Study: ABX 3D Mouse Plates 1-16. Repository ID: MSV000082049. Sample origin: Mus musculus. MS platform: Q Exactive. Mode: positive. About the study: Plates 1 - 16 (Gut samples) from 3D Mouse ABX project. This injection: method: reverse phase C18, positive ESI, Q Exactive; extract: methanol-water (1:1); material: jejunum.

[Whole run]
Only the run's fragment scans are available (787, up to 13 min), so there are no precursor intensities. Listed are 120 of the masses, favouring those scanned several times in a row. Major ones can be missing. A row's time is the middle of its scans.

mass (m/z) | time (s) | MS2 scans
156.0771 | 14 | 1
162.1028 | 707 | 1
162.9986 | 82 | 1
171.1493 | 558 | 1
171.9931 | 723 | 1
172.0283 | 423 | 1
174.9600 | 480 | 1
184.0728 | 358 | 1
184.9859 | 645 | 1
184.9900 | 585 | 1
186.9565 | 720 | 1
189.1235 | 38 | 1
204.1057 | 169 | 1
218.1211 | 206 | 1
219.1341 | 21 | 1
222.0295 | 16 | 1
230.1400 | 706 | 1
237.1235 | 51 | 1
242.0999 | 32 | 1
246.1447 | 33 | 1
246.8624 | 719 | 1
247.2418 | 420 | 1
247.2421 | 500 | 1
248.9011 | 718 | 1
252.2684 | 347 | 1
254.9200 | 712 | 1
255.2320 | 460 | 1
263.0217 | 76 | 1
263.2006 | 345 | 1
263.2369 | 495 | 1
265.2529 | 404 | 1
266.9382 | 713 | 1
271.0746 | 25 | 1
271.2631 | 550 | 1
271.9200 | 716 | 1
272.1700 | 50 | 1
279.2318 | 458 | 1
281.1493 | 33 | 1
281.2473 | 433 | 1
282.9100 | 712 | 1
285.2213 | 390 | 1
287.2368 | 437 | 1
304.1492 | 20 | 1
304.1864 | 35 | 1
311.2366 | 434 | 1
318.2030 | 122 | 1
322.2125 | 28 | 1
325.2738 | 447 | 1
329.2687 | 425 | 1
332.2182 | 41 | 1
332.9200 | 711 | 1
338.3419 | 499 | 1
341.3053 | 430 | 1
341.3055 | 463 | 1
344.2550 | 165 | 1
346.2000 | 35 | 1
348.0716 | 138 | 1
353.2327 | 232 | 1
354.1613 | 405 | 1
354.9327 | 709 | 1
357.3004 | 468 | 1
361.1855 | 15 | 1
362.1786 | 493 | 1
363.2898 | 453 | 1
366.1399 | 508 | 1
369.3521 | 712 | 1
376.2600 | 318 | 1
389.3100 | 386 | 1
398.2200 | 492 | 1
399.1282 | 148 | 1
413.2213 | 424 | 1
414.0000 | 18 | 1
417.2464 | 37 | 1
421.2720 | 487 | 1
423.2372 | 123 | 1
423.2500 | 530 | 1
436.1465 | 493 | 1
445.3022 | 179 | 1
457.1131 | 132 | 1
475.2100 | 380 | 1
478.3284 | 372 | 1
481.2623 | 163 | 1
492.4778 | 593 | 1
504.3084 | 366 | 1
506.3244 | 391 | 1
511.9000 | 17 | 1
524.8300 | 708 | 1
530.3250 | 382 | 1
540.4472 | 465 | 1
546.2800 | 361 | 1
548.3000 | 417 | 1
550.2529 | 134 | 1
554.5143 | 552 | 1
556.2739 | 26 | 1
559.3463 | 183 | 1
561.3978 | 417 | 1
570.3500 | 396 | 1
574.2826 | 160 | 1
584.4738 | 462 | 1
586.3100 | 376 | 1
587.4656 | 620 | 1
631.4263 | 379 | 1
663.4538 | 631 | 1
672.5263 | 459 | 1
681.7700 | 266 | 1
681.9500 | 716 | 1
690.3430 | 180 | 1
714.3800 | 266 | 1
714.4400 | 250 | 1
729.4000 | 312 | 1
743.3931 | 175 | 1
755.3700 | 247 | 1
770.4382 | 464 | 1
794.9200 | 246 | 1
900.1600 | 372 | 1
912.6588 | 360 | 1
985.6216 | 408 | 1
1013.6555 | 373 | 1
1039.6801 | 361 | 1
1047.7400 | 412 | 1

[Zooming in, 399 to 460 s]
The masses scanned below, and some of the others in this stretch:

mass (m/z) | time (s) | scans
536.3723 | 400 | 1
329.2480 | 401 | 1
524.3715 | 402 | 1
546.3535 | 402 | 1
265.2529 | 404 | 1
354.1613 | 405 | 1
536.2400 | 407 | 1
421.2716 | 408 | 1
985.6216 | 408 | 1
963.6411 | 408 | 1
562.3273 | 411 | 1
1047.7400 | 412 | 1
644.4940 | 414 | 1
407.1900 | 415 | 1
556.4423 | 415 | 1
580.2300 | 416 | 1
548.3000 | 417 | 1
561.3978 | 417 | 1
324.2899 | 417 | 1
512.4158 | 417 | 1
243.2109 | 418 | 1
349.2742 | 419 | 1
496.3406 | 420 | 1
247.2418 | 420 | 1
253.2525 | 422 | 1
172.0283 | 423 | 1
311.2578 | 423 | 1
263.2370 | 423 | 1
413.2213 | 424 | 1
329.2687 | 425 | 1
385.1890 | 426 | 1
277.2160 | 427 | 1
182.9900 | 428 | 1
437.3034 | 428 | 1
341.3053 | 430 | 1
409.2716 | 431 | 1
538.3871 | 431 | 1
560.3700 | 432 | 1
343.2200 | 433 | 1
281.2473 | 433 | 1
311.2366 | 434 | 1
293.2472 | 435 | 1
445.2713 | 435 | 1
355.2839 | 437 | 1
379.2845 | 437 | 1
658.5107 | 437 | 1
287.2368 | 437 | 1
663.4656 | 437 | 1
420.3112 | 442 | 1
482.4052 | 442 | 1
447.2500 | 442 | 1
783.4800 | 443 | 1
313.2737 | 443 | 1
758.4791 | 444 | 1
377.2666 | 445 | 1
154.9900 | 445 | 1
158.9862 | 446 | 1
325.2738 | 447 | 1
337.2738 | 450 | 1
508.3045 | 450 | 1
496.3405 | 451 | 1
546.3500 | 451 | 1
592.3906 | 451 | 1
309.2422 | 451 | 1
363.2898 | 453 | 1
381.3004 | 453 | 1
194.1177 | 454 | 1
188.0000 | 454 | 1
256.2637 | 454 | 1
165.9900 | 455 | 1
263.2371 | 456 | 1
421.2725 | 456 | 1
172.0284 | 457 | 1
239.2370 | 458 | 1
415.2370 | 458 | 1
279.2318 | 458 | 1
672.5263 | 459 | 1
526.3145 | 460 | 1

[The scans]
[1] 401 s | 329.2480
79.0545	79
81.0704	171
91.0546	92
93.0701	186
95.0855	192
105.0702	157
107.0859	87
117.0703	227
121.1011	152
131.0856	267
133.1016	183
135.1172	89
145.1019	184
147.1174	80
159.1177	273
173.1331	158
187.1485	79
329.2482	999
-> Probably FA 22:5;O, C22H34O3, as [M+H-H2O]+.
Peak formulas, by exact mass: 79.0545: C6H7+; 81.0704: C6H9+; 91.0546: C7H7+; 93.0701: C7H9+; 95.0855: C7H11+; 105.0702: C8H9+; 107.0859: C8H11+; 117.0703: C9H9+; 121.1011: C9H13+; 131.0856: C10H11+; 133.1016: C10H13+; 135.1172: C10H15+; 145.1019: C11H13+; 147.1174: C11H15+; 159.1177: C12H15+; 173.1331: C13H17+; 187.1485: C14H19+; 329.2482: precursor

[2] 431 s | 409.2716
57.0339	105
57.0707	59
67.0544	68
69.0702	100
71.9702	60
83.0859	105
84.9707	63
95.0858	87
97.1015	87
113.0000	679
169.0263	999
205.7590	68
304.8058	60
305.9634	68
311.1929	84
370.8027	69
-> C20H42O6P+; most likely C20H41O6P as [M+H]+. No structure assigned.
Ranked candidates for C20H41O6P [M+H]+: CCCCCCCCCCCCCCCC1OCC(COP(=O)(O)OC)O1 (in silico) (0.19); none of these (0.81)
Peak formulas, by exact mass: 57.0339: C3H5O+; 57.0707: C4H9+; 67.0544: C5H7+; 69.0702: C5H9+; 83.0859: C6H11+; 95.0858: C7H11+; 97.1015: C7H13+; 113.0000: CH6O4P+; 169.0263: C4H10O5P+

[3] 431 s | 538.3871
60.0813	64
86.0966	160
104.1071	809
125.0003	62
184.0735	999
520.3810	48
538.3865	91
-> Level 3: LPC 19:0 | C27H56NO7P | [M+H]+. The spectrum gives chain length, not branching or attachment site.
Peak formulas, by exact mass: 60.0813: C3H10N+; 86.0966: C5H12N+; 104.1071: C5H14NO+; 125.0003: C2H6O4P+; 184.0735: C5H15NO4P+; 538.3865: precursor

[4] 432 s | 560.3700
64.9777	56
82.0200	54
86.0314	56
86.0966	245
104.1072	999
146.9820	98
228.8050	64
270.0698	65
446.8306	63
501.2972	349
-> Elutes with scan 3, and the two masses fit one molecule, C27H56NO7P, as [M+H]+ there and [M+Na]+ here. Probably LPC 19:0, C27H56NO7P, as [M+Na]+.
Peak formulas, by exact mass: 86.0966: C5H12N+; 104.1072: C5H14NO+; 146.9820: C2H5NaO4P+; 501.2972: C24H47NaO7P+ (loss of C3H9N)

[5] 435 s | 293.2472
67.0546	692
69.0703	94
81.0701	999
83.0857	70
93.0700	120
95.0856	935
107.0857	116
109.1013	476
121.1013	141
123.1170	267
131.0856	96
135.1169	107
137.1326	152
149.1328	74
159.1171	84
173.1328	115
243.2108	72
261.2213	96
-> Tentatively the lipid FA 18:3 methyl ester (C19H32O2, [M+H]+).
Peak formulas, by exact mass: 67.0546: C5H7+; 69.0703: C5H9+; 81.0701: C6H9+; 83.0857: C6H11+; 93.0700: C7H9+; 95.0856: C7H11+; 107.0857: C8H11+; 109.1013: C8H13+; 121.1013: C9H13+; 123.1170: C9H15+; 131.0856: C10H11+; 135.1169: C10H15+; 137.1326: C10H17+; 149.1328: C11H17+; 159.1171: C12H15+; 243.2108: C18H27+; 261.2213: C18H29O+ (loss of CH4O)

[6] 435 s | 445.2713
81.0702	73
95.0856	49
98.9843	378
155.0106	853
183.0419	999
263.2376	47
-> Ion formula probably C23H42O6P+. This ion alone may not settle the call.
Peak formulas, by exact mass: 81.0702: C6H9+; 95.0856: C7H11+; 98.9843: H4O4P+; 155.0106: C3H8O5P+; 183.0419: C5H12O5P+; 263.2376: C18H31O+

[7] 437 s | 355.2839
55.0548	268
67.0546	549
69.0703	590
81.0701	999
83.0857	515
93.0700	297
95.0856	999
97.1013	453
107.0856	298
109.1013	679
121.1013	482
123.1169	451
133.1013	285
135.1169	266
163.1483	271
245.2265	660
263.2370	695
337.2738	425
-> C21H39O4+; most likely C21H38O4 as [M+H]+. No structure assigned.
Peak formulas, by exact mass: 55.0548: C4H7+; 67.0546: C5H7+; 69.0703: C5H9+; 81.0701: C6H9+; 83.0857: C6H11+; 93.0700: C7H9+; 95.0856: C7H11+; 97.1013: C7H13+; 107.0856: C8H11+; 109.1013: C8H13+; 121.1013: C9H13+; 123.1169: C9H15+; 133.1013: C10H13+; 135.1169: C10H15+; 163.1483: C12H19+; 245.2265: C18H29+; 263.2370: C18H31O+ (loss of C3H8O3); 337.2738: C21H37O3+ (loss of H2O)

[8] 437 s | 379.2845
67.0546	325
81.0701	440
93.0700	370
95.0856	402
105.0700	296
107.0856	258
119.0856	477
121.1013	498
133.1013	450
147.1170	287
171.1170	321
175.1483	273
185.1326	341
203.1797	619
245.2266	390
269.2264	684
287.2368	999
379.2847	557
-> C23H39O4+; most likely C23H38O4 as [M+H]+. No structure assigned. Class: Glycerolipids.
Peak formulas, by exact mass: 67.0546: C5H7+; 81.0701: C6H9+; 93.0700: C7H9+; 95.0856: C7H11+; 105.0700: C8H9+; 107.0856: C8H11+; 119.0856: C9H11+; 121.1013: C9H13+; 133.1013: C10H13+; 147.1170: C11H15+; 171.1170: C13H15+; 175.1483: C13H19+; 185.1326: C14H17+; 203.1797: C15H23+; 245.2266: C18H29+; 269.2264: C20H29+; 287.2368: C20H31O+ (loss of C3H8O3); 379.2847: precursor

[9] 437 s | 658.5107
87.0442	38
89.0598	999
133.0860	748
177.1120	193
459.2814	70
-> C33H72NO11+; most likely C33H68O11 as [M+NH4]+. No structure assigned. Class: Organooxygen compounds.
Ranked candidates for C33H68O11 [M+NH4]+: C13-Alcohol-10-ethoxylate, CCCCCCCCCCCCCOCCOCCOCCOCCOCCOCCOCCOCCOCCOCCO (0.23); CCCCCCCCCCCC(C)OCCOCCOCCOCCOCCOCCOCCOCCOCCOCCO (0.20); CC(C)CCCCCCCCCCOCCOCCOCCOCCOCCOCCOCCOCCOCCOCCO (0.05); none of these (0.52)
Peak formulas, by exact mass: 89.0598: C4H9O2+; 133.0860: C6H13O3+; 177.1120: C8H17O4+; 459.2814: C20H43O11+

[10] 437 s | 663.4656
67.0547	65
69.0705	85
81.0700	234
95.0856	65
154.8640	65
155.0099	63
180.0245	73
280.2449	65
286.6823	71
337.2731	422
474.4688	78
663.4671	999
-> Appears at about the same time as scan 9, and the two masses fit one molecule, C33H68O11, as [M+NH4]+ there and [M+Na]+ here. So this ion is probably C33H68NaO11+.
Peak formulas, by exact mass: 67.0547: C5H7+; 69.0705: C5H9+; 81.0700: C6H9+; 95.0856: C7H11+; 663.4671: precursor

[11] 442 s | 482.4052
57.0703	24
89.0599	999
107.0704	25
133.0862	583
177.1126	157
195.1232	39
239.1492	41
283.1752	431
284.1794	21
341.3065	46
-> C25H56NO7+; most likely C25H52O7 as [M+NH4]+. No structure assigned. Class: Organooxygen compounds.
Ranked candidates for C25H52O7 [M+NH4]+: CCCCCCCCCCCCCOCCOCCOCCOCCOCCOCCO (0.27); CCCCCCCCCCCC(C)OCCOCCOCCOCCOCCOCCO (in silico) (0.08); none of these (0.65)
Peak formulas, by exact mass: 239.1492: C10H23O6+; 283.1752: C12H27O7+

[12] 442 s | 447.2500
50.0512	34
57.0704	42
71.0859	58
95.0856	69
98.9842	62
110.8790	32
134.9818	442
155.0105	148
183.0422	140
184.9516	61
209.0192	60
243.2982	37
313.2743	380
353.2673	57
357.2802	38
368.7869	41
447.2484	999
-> Tentatively CCCCCCCCCCCCCCCC(=O)OCC(O)COP(=O)(O)OC or a related isomer (C20H41O7P, [M+Na]+). Class: Glycerophospholipids.
Peak formulas, by exact mass: 57.0704: C4H9+; 71.0859: C5H11+; 95.0856: C7H11+; 134.9818: CH5NaO4P+; 209.0192: C4H11NaO6P+; 313.2743: C19H37O3+; 353.2673: C19H38NaO4+ (loss of CH3O3P); 447.2484: precursor

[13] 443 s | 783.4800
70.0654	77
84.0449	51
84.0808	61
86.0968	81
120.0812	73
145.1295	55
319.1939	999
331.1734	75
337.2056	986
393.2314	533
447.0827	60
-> Fragments with one fitting formula: 120.0812 C8H10N+, 86.0968 C5H12N+, 84.0808 C5H10N+, 84.0449 C4H6NO+, 70.0654 C4H8N+.

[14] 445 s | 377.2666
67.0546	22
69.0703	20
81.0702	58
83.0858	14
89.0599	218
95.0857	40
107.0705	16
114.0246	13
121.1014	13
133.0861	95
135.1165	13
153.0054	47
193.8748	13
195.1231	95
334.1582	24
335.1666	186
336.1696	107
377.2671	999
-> Ion formula C21H38NaO4+; adduct and structure open. This ion alone may not settle the call.

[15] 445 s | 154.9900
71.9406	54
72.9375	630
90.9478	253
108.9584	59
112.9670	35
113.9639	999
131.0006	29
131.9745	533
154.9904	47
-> Likely inorganic or metal-containing ion.

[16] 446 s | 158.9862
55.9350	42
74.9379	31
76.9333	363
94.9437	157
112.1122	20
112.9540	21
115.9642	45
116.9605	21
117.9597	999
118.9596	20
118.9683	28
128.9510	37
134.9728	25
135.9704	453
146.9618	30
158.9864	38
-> Likely inorganic or metal-containing ion.

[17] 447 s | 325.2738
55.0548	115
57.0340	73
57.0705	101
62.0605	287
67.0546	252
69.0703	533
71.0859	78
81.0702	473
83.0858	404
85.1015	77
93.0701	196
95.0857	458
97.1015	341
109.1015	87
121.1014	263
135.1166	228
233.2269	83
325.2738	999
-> C20H37O3+; most likely C20H38O4 as [M+H-H2O]+. No structure assigned. Class: Glycerolipids.
Peak formulas, by exact mass: 55.0548: C4H7+; 57.0340: C3H5O+; 57.0705: C4H9+; 67.0546: C5H7+; 69.0703: C5H9+; 71.0859: C5H11+; 81.0702: C6H9+; 83.0858: C6H11+; 85.1015: C6H13+; 93.0701: C7H9+; 95.0857: C7H11+; 97.1015: C7H13+; 109.1015: C8H13+; 121.1014: C9H13+; 135.1166: C10H15+; 233.2269: C17H29+ (loss of C3H8O3); 325.2738: precursor

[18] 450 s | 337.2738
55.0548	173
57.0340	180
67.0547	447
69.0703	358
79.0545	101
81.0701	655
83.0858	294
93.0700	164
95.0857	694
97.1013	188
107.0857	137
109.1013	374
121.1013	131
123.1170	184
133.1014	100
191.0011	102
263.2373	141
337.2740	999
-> Probably MG 18:2, C21H38O4, as [M+H-H2O]+.
Peak formulas, by exact mass: 55.0548: C4H7+; 57.0340: C3H5O+; 67.0547: C5H7+; 69.0703: C5H9+; 79.0545: C6H7+; 81.0701: C6H9+; 83.0858: C6H11+; 93.0700: C7H9+; 95.0857: C7H11+; 97.1013: C7H13+; 107.0857: C8H11+; 109.1013: C8H13+; 121.1013: C9H13+; 123.1170: C9H15+; 133.1014: C10H13+; 263.2373: C18H31O+ (loss of C3H6O2); 337.2740: precursor

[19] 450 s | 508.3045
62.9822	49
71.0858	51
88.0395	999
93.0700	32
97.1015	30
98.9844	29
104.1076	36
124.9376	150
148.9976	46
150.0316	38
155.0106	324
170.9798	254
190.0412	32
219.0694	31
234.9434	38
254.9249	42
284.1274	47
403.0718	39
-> C24H47NO8P+; most likely C24H46NO8P as [M+H]+. No structure assigned. Class: Glycerophospholipids. This scan alone may not settle the call.
Peak formulas, by exact mass: 71.0858: C5H11+; 88.0395: C3H6NO2+; 155.0106: C3H8O5P+; 284.1274: C10H23NO6P+

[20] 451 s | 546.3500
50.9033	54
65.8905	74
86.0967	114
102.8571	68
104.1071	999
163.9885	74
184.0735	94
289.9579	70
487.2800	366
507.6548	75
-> Tentatively the lipid LPC 18:0 (C26H54NO7P, [M+Na]+).
Peak formulas, by exact mass: 86.0967: C5H12N+; 104.1071: C5H14NO+; 487.2800: C23H45NaO7P+ (loss of C3H9N)

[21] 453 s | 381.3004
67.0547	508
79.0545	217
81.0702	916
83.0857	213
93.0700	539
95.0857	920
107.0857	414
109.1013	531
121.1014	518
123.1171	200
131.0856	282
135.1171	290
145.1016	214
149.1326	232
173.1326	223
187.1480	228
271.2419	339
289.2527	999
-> C23H41O4+; most likely C23H40O4 as [M+H]+. No structure assigned. Class: Glycerolipids.
Peak formulas, by exact mass: 67.0547: C5H7+; 79.0545: C6H7+; 81.0702: C6H9+; 83.0857: C6H11+; 93.0700: C7H9+; 95.0857: C7H11+; 107.0857: C8H11+; 109.1013: C8H13+; 121.1014: C9H13+; 123.1171: C9H15+; 131.0856: C10H11+; 135.1171: C10H15+; 145.1016: C11H13+; 149.1326: C11H17+; 173.1326: C13H17+; 187.1480: C14H19+; 271.2419: C20H31+; 289.2527: C20H33O+ (loss of C3H8O3)

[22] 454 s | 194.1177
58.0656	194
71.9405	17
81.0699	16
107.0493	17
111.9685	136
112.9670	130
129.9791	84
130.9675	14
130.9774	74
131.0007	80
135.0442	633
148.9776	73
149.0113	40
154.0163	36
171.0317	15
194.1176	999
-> C11H16NO2+; most likely C11H16NO2 as [M]+. No structure assigned.
Ranked candidates for C11H16NO2 [M]+: (4-carboxyphenyl)methyl-trimethylazanium, C[N+](C)(C)Cc1ccc(C(=O)O)cc1 (0.50); none of these (0.50)
Peak formulas, by exact mass: 58.0656: C3H8N+; 135.0442: C8H7O2+ (loss of C3H9N); 194.1176: precursor

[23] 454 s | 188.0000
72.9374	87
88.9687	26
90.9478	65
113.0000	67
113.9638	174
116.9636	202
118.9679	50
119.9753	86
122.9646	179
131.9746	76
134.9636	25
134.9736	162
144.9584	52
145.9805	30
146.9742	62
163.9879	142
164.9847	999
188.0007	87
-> Likely inorganic or metal-containing ion.

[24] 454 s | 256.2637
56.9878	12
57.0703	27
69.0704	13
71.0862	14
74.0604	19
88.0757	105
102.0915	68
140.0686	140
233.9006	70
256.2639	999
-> Palmitamide, CCCCCCCCCCCCCCCC(N)=O or a close isomer (C16H33NO, [M+H]+). Class: Fatty Acyls.
Peak formulas, by exact mass: 57.0703: C4H9+; 69.0704: C5H9+; 71.0862: C5H11+; 74.0604: C3H8NO+; 88.0757: C4H10NO+; 102.0915: C5H12NO+; 256.2639: precursor

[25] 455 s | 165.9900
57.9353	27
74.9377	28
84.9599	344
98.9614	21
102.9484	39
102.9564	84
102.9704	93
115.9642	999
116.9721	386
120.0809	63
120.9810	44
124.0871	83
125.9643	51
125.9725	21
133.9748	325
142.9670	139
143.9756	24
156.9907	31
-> Likely inorganic or metal-containing ion.

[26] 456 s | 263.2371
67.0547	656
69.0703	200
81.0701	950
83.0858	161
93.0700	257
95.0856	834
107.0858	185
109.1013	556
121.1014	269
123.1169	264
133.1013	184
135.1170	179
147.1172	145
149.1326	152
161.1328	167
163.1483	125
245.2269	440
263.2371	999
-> Ion formula C18H31O+; adduct and structure open. Class: Fatty Acyls.
Peak formulas, by exact mass: 67.0547: C5H7+; 69.0703: C5H9+; 81.0701: C6H9+; 83.0858: C6H11+; 93.0700: C7H9+; 95.0856: C7H11+; 107.0858: C8H11+; 109.1013: C8H13+; 121.1014: C9H13+; 123.1169: C9H15+; 133.1013: C10H13+; 135.1170: C10H15+; 147.1172: C11H15+; 149.1326: C11H17+; 161.1328: C12H17+; 163.1483: C12H19+; 245.2269: C18H29+ (loss of H2O); 263.2371: precursor

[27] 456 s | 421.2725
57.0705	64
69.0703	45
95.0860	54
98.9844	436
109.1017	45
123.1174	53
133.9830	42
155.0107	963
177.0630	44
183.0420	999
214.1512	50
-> Ion formula probably C21H42O6P+.
Peak formulas, by exact mass: 57.0705: C4H9+; 69.0703: C5H9+; 95.0860: C7H11+; 98.9844: H4O4P+; 109.1017: C8H13+; 123.1174: C9H15+; 155.0107: C3H8O5P+; 183.0420: C5H12O5P+

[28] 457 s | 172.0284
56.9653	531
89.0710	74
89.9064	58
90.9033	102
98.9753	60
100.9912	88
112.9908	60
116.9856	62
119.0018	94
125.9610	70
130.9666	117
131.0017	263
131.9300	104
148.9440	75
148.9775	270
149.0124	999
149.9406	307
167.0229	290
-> Likely calcium adduct ion: CaC6H9N2Na+.

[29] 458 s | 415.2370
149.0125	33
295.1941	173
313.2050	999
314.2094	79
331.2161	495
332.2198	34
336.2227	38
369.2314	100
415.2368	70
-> Precursor loses CH2O2 to 369.2314. Formula candidates: C19H35N4O4S+ 0.24.

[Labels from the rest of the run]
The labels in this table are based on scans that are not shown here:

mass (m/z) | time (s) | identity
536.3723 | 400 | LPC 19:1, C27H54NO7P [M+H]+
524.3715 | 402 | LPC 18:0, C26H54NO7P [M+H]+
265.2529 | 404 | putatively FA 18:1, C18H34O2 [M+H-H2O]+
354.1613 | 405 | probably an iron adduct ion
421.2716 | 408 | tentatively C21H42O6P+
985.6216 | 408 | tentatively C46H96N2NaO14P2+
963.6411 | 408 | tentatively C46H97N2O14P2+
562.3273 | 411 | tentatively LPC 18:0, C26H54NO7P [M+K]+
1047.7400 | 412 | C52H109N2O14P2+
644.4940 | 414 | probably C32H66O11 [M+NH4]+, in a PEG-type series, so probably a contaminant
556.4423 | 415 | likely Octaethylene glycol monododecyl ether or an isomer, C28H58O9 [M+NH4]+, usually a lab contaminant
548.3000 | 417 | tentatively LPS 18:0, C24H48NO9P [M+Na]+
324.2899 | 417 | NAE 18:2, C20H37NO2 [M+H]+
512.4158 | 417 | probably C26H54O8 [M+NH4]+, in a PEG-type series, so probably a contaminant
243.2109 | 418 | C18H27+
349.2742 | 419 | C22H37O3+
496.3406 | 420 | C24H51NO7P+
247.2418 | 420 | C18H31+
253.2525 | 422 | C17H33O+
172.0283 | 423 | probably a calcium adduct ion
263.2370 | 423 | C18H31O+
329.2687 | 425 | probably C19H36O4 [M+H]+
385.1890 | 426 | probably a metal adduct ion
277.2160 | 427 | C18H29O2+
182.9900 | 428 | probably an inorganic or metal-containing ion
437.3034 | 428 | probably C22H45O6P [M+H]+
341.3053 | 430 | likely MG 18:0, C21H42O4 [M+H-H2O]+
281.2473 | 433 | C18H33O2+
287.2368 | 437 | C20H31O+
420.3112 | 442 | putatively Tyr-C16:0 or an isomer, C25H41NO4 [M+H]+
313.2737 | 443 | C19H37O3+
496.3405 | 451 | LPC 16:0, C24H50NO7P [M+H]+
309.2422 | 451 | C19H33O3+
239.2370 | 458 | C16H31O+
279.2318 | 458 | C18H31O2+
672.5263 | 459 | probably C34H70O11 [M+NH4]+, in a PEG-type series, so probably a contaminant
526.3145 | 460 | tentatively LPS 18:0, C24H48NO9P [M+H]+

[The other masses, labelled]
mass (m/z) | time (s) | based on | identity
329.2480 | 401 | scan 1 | likely FA 22:5;O, C22H34O3 [M+H-H2O]+
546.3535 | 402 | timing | probably [M+Na]+ of the molecule that gives 524.3715 (LPC 18:0)
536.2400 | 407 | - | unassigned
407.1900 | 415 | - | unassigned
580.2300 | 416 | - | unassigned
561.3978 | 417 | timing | probably [M+Na]+ of the molecule that gives 556.4423 (likely Octaethylene glycol monododecyl ether or an isomer), usually a lab contaminant
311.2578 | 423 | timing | probably [M+H-H2O]+ of the molecule that gives 329.2687 (C19H36O4)
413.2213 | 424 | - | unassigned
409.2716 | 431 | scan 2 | probably C20H41O6P [M+H]+
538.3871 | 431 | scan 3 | LPC 19:0, C27H56NO7P [M+H]+
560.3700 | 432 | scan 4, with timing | probably [M+Na]+ of the molecule that gives 538.3871 (LPC 19:0)
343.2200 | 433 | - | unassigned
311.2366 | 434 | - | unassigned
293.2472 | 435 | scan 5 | tentatively FA 18:3 methyl ester, C19H32O2 [M+H]+
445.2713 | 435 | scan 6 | tentatively C23H42O6P+
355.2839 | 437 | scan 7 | probably C21H38O4 [M+H]+
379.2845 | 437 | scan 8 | probably C23H38O4 [M+H]+
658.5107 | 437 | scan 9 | probably C33H68O11 [M+NH4]+
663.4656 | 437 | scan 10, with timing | probably [M+Na]+ of the molecule that gives 658.5107 (C33H68O11)
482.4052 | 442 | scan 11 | probably C25H52O7 [M+NH4]+
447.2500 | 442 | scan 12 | tentatively CCCCCCCCCCCCCCCC(=O)OCC(O)COP(=O)(O)OC or an isomer, C20H41O7P [M+Na]+
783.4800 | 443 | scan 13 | unassigned
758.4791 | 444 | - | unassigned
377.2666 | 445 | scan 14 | probably C21H38NaO4+
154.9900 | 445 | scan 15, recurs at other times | probably an inorganic or metal-containing ion (perhaps background, or a peak's tail)
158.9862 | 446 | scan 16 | probably an inorganic or metal-containing ion
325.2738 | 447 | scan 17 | probably C20H38O4 [M+H-H2O]+
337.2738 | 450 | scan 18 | likely MG 18:2, C21H38O4 [M+H-H2O]+
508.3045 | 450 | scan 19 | probably C24H46NO8P [M+H]+
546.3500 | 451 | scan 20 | tentatively LPC 18:0, C26H54NO7P [M+Na]+
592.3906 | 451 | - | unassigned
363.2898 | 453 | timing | probably [M+H-H2O]+ of the molecule that gives 381.3004 (C23H40O4)
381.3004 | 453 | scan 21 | probably C23H40O4 [M+H]+
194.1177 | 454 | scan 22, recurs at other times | probably C11H16NO2 [M]+ (perhaps background, or a peak's tail)
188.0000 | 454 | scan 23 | probably an inorganic or metal-containing ion
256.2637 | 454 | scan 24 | Palmitamide or an isomer, C16H33NO [M+H]+, usually a lab contaminant
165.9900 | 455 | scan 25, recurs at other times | probably an inorganic or metal-containing ion (perhaps background, or a peak's tail)
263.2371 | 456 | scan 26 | C18H31O+
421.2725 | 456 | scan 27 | tentatively C21H42O6P+
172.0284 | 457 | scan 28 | probably a calcium adduct ion
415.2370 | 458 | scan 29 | unassigned

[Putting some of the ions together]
- At 402 s, 2 masses probably come from one molecule, LPC 18:0 (C26H54NO7P): 524.3715 [M+H]+ and 546.3535 [M+Na]+.
- At 415 s, 2 masses probably come from one molecule, likely Octaethylene glycol monododecyl ether or an isomer (C28H58O9), usually a lab contaminant: 556.4423 [M+NH4]+ and 561.3978 [M+Na]+.
- At 425 s, 2 masses probably come from one molecule, C19H36O4: 329.2687 [M+H]+ and 311.2578 [M+H-H2O]+.
- At 431 s, 2 masses probably come from one molecule, LPC 19:0 (C27H56NO7P): 538.3871 [M+H]+ and 560.3700 [M+Na]+.
- At 437 s, 2 masses probably come from one molecule, C33H68O11: 658.5107 [M+NH4]+ and 663.4656 [M+Na]+.
- At 453 s, 2 masses probably come from one molecule, C23H40O4: 381.3004 [M+H]+ and 363.2898 [M+H-H2O]+.